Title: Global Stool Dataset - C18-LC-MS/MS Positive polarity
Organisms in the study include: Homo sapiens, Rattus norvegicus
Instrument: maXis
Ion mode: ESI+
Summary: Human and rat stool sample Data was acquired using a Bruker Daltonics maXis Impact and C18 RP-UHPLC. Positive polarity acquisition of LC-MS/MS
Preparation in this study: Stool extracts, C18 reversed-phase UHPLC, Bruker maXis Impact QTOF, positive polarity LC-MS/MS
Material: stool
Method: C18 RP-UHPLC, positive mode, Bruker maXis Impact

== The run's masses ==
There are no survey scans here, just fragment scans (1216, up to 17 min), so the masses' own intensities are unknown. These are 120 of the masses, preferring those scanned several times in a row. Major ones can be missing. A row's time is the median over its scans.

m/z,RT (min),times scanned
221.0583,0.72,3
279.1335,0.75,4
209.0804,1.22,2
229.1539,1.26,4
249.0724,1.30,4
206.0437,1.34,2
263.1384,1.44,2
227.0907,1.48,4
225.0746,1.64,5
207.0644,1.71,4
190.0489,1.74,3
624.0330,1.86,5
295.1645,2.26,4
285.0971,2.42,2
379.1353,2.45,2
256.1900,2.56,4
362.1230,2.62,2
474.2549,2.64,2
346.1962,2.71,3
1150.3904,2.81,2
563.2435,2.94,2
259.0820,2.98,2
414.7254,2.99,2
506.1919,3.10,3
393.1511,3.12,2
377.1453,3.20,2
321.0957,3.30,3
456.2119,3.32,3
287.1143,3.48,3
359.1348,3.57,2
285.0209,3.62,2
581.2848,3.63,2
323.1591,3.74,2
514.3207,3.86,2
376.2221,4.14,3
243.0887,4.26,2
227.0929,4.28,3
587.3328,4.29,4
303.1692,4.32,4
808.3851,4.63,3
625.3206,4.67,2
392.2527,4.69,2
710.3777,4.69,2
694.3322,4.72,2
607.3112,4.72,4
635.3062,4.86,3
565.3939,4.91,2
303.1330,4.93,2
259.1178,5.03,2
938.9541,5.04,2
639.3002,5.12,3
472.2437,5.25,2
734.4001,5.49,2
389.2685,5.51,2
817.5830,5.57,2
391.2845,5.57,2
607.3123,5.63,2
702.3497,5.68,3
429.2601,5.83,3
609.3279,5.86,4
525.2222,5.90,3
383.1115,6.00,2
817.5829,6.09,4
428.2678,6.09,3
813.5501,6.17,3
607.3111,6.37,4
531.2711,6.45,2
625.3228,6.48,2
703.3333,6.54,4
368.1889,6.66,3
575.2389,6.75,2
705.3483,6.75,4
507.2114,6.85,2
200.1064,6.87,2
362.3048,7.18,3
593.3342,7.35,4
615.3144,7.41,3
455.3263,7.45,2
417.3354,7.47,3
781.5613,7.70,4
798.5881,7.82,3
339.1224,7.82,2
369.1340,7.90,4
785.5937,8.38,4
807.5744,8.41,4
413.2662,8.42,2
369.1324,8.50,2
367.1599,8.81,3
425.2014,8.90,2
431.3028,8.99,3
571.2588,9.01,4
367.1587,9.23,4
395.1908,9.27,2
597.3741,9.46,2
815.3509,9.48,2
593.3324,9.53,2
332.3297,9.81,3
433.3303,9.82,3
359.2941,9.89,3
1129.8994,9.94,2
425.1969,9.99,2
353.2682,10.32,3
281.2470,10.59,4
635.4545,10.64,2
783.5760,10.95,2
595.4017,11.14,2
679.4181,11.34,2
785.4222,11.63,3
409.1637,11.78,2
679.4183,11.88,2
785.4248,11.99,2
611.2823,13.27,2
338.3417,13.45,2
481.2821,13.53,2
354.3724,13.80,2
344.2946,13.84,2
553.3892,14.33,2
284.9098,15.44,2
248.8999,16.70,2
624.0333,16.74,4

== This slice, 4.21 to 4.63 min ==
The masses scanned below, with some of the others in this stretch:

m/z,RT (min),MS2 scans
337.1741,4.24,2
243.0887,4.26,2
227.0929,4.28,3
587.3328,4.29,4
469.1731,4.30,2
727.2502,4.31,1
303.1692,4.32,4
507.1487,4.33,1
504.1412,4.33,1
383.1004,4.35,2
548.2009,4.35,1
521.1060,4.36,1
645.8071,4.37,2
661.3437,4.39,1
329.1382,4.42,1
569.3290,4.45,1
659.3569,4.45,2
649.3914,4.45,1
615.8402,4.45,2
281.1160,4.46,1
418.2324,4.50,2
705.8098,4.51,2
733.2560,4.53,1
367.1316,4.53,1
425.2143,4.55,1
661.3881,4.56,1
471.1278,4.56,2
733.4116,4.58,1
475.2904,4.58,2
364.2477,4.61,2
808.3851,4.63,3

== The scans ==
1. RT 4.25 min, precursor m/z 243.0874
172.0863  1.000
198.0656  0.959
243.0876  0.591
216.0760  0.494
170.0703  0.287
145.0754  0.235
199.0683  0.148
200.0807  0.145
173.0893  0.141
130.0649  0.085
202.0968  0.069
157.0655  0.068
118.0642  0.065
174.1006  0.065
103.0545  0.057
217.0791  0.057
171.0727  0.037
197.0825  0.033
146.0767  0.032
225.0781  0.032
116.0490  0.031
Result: [M+H]+, C12H10N4O2, Cc1cc2nc3[nH]c(=O)[nH]c(=O)c3nc2cc1C, lumichrome [level 2]. Belongs to Organoheterocyclic compounds > Pteridines and derivatives.
Peak assignments: 103.0545 = C8H7+ | 118.0642 = C8H8N+ | 130.0649 = C9H8N+ | 145.0754 = C9H9N2+ (loss of C3H2N2O2) | 170.0703 = C10H8N3+ (loss of C2H3NO2) | 172.0863 = C10H10N3+ (loss of C2HNO2) | 198.0656 = C11H8N3O+ (loss of CH3NO) | 200.0807 = C11H10N3O+ (loss of HNCO) | 216.0760 = C11H10N3O2+ (loss of HCN) | 243.0876 = precursor

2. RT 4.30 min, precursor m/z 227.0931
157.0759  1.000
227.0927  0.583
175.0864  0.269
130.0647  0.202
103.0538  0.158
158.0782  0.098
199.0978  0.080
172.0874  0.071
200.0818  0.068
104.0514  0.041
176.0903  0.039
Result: Ion C12H11N4O+, likely [M+H]+ of C12H10N4O; structure open. Estimated probability 0.80.
Peak assignments: 103.0538 = C8H7+ | 130.0647 = C9H8N+ (loss of C3H3N3O) | 157.0759 = C10H9N2+ (loss of C2H2N2O) | 199.0978 = C11H11N4+ (loss of CO) | 200.0818 = C11H10N3O+ (loss of HCN) | 227.0927 = precursor
Possible structures for C12H10N4O [M+H]+ (probability): Cc1cc2nc3nc[nH]c(=O)c3nc2cc1C (in silico) 0.17 | not listed 0.83

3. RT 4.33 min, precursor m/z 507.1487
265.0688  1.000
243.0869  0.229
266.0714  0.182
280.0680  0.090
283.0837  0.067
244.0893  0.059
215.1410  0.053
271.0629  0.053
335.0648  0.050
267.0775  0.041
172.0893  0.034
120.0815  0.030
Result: Ion formula probably C24H20N8NaO4+. Estimated probability 0.79.
Peak assignments: 265.0688 = C12H10N4NaO2+ | 280.0680 = C13H11N3NaO3+

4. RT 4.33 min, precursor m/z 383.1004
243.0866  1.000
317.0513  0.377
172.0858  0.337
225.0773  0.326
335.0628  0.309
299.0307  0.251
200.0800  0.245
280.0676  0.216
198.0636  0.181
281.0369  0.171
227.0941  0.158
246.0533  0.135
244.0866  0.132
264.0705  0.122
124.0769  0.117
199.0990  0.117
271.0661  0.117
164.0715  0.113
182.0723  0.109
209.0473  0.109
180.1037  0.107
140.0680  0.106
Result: Fragments with one fitting formula: 172.0858 C10H10N3+.

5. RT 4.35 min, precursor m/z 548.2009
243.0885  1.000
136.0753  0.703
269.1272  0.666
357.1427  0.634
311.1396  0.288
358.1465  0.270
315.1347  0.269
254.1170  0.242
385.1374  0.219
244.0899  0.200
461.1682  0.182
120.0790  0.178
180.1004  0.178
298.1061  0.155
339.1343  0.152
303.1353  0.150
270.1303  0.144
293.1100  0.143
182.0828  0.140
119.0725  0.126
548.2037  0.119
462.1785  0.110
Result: Fragments with one fitting formula: 136.0753 C8H10NO+. Commonly read as 136.0753 (tyrosine immonium), though other structures fit.

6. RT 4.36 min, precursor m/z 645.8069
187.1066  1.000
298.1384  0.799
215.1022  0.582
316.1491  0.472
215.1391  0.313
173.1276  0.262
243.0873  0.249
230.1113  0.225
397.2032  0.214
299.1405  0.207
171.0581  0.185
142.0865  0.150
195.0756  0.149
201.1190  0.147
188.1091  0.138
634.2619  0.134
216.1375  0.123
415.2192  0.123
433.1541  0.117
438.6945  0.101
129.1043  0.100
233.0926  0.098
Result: Fragments with one fitting formula: 173.1276 C8H17N2O2+.

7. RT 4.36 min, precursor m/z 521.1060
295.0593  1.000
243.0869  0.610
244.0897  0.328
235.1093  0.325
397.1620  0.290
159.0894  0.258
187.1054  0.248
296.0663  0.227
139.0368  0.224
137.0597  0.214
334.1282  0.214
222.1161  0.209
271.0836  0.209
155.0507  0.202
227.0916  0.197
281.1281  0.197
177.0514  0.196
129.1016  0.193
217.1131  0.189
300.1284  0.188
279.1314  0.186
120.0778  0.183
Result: Fragments with one fitting formula: 137.0597 C8H9O2+, 129.1016 C6H13N2O+.

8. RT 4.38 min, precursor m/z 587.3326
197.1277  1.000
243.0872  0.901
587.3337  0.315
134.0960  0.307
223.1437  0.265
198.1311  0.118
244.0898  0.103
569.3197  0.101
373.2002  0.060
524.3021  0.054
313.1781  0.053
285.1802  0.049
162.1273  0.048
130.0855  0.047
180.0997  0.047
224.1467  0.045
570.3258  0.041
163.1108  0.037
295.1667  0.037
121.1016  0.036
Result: Losses from the precursor: H2O to 569.3197. Fragments with one fitting formula: 134.0960 C9H12N+.

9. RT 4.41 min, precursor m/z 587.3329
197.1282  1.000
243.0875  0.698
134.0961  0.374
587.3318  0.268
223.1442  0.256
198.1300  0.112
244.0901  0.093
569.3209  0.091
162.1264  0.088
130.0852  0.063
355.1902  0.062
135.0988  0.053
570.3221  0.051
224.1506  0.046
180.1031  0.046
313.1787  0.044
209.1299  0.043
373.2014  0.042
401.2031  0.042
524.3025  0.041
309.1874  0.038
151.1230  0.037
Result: Fragments with one fitting formula: 162.1264 C11H16N+, 134.0961 C9H12N+.

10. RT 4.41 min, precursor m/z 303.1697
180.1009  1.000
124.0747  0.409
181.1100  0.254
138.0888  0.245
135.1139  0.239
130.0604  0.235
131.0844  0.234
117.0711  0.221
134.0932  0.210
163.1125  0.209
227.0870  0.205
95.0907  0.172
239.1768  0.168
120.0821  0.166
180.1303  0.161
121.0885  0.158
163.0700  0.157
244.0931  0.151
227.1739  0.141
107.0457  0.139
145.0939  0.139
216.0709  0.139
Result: Ion formula probably C17H23N2O3+.

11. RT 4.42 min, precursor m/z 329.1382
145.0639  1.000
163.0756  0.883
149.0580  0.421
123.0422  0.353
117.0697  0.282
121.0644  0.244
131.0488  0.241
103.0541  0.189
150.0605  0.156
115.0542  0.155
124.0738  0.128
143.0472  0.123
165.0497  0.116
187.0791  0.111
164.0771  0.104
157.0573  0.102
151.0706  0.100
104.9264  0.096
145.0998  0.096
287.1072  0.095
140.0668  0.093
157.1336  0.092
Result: Ion C19H21O5+, likely [M+H]+ of C19H20O5; structure open.

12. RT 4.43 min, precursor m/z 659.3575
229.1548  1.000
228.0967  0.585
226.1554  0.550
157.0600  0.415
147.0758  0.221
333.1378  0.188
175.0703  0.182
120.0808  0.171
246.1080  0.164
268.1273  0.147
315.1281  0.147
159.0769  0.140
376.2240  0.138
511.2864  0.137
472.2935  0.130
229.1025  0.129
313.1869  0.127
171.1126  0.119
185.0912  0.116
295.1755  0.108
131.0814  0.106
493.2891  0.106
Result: Fragments with one fitting formula: 157.0600 C6H9N2O3+, 147.0758 C5H11N2O3+, 120.0808 C8H10N+. Commonly read as 120.0808 (phenylalanine immonium), though other structures fit.

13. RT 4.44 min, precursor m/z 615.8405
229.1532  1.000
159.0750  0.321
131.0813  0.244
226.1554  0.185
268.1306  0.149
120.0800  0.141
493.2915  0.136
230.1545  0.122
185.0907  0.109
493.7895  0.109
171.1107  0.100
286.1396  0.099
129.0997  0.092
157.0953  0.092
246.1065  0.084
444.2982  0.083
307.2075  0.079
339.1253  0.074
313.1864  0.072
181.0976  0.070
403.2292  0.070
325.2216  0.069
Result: Fragments with one fitting formula: 159.0750 C6H11N2O3+, 131.0813 C5H11N2O2+, 120.0800 C8H10N+.

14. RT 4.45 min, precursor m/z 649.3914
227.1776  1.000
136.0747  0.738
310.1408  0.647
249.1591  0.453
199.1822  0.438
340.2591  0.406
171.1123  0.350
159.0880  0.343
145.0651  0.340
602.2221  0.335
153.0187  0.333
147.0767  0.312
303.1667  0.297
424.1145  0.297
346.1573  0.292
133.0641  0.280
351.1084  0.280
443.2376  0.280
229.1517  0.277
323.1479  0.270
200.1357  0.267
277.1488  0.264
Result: Fragments with one fitting formula: 171.1123 C8H15N2O2+.

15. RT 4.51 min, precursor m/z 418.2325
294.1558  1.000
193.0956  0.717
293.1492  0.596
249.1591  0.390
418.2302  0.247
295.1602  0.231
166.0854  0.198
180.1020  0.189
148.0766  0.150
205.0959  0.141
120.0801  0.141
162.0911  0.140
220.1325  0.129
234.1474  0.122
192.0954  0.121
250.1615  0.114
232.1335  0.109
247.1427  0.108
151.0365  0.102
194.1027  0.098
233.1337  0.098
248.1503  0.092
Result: Fragments with one fitting formula: 120.0801 C8H10N+.

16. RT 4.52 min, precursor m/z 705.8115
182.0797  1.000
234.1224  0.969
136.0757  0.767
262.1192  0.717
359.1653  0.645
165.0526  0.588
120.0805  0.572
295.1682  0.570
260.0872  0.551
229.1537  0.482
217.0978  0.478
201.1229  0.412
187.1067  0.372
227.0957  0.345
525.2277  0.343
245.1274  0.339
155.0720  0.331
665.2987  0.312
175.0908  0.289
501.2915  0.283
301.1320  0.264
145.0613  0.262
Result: Fragments with one fitting formula: 136.0757 C8H10NO+, 120.0805 C8H10N+. Commonly read as 136.0757 (tyrosine immonium), 120.0805 (phenylalanine immonium), though other structures fit.

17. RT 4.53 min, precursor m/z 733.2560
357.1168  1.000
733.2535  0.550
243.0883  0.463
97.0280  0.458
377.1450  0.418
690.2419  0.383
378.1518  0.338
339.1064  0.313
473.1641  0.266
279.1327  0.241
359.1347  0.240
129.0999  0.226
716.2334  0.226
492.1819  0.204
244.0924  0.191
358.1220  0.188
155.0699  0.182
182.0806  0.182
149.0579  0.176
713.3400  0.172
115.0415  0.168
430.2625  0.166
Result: Candidate ion formulas, none certain: C38H41N2O13+ 0.26. Fragments with one fitting formula: 155.0699 C8H11O3+, 97.0280 C5H5O2+.

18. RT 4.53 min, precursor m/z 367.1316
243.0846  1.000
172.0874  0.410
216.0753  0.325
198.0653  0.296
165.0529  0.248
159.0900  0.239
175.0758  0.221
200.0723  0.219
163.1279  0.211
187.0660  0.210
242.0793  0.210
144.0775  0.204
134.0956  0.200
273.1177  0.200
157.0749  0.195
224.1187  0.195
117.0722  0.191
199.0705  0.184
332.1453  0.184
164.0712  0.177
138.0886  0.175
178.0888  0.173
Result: Fragments with one fitting formula: 157.0749 C10H9N2+, 134.0956 C9H12N+.

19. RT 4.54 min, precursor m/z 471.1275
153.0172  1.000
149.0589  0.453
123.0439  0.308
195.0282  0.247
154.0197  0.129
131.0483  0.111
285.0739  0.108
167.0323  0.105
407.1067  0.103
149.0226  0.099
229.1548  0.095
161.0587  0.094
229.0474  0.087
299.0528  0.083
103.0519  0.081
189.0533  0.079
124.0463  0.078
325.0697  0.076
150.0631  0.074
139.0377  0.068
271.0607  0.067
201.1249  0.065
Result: Ion C24H23O10+, likely [M+H]+ of C24H22O10; structure open. Estimated probability 0.98.
Peak assignments: 123.0439 = C7H7O2+ | 131.0483 = C9H7O+ | 139.0377 = C7H7O3+ | 149.0226 = C8H5O3+ | 149.0589 = C9H9O2+ | 153.0172 = C7H5O4+ | 161.0587 = C10H9O2+ | 167.0323 = C8H7O4+ | 189.0533 = C11H9O3+ | 195.0282 = C9H7O5+ | 229.0474 = C13H9O4+ | 285.0739 = C16H13O5+ | 299.0528 = C16H11O6+ | 325.0697 = C18H13O6+

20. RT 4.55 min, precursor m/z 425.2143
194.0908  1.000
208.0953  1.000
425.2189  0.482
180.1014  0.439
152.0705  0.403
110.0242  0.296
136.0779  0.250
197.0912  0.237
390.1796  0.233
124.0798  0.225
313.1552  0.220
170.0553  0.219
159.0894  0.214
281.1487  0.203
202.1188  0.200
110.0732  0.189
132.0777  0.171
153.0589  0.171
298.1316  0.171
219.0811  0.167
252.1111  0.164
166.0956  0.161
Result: Fragments with one fitting formula: 152.0705 C8H10NO2+.

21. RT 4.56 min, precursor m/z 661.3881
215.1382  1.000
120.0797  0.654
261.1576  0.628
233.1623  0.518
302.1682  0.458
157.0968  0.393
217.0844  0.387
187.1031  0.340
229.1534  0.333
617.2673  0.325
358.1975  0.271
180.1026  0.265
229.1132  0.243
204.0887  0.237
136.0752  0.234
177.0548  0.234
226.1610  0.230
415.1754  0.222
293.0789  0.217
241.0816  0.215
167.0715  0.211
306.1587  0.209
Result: Fragments with one fitting formula: 136.0752 C8H10NO+, 120.0797 C8H10N+. Commonly read as 136.0752 (tyrosine immonium), 120.0797 (phenylalanine immonium), though other structures fit.

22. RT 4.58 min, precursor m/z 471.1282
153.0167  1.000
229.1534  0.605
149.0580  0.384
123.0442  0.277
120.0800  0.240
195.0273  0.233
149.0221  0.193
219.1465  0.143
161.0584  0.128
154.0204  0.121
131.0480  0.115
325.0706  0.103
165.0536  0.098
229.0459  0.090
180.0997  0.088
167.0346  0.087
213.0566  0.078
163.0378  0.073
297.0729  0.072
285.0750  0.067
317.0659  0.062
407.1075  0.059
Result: Losses from the precursor: C6H10O4 to 325.0706. Fragments with one fitting formula: 123.0442 C7H7O2+, 120.0800 C8H10N+. Commonly read as 120.0800 (phenylalanine immonium), though other structures fit.

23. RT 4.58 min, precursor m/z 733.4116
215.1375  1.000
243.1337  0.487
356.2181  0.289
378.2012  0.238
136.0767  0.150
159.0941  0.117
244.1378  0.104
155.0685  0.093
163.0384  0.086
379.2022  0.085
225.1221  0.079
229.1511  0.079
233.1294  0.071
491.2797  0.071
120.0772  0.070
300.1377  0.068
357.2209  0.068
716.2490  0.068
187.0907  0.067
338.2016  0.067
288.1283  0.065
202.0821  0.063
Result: Ion C36H57N6O10+, likely [M+H]+ of C36H56N6O10; structure open. Estimated probability 0.83.
Peak assignments: 163.0384 = C9H7O3+ | 202.0821 = C7H12N3O4+ | 215.1375 = C10H19N2O3+ | 225.1221 = C11H17N2O3+ | 338.2016 = C12H28N5O6+ | 378.2012 = C19H28N3O5+ | 491.2797 = C20H39N6O8+

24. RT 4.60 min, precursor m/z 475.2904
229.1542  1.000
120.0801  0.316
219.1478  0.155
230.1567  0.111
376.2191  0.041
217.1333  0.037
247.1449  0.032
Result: Ion C25H39N4O5+, likely [M+H]+ of C25H38N4O5; structure open. Estimated probability 0.97.
Peak assignments: 120.0801 = C8H10N+ | 219.1478 = C13H19N2O+ | 229.1542 = C11H21N2O3+
Possible structures for C25H38N4O5 [M+H]+ (probability): CCC(C)C(NC(=O)C1CCCN1C(=O)C(Cc1ccccc1)NC(=O)C(N)C(C)C)C(=O)O (in silico) 0.12 | CC(C)CC(NC(=O)C1CCCN1C(=O)C(Cc1ccccc1)NC(=O)C(N)C(C)C)C(=O)O (in silico) 0.05 | not listed 0.83

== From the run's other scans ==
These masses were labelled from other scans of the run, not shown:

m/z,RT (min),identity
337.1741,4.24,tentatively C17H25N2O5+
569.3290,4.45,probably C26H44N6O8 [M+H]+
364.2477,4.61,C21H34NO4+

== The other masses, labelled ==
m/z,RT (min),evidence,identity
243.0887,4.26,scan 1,"putatively lumichrome, C12H10N4O2 [M+H]+"
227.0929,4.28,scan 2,probably C12H10N4O [M+H]+
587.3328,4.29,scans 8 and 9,unknown
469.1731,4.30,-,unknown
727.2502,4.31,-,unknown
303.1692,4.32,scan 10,tentatively C17H23N2O3+
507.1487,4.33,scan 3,tentatively C24H20N8NaO4+
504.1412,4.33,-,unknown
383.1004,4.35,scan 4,unknown
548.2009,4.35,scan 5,unknown
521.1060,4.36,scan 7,unknown
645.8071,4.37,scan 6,unknown
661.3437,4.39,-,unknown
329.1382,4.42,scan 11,probably C19H20O5 [M+H]+
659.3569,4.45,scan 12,unknown
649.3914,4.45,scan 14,unknown
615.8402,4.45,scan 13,unknown
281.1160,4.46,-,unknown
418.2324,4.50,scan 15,unknown
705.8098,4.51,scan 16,unknown
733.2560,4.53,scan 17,unknown
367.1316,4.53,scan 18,unknown
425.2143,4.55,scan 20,unknown
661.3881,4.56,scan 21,unknown
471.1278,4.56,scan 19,probably C24H22O10 [M+H]+
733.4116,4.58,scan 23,probably C36H56N6O10 [M+H]+
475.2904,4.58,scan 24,probably C25H38N4O5 [M+H]+
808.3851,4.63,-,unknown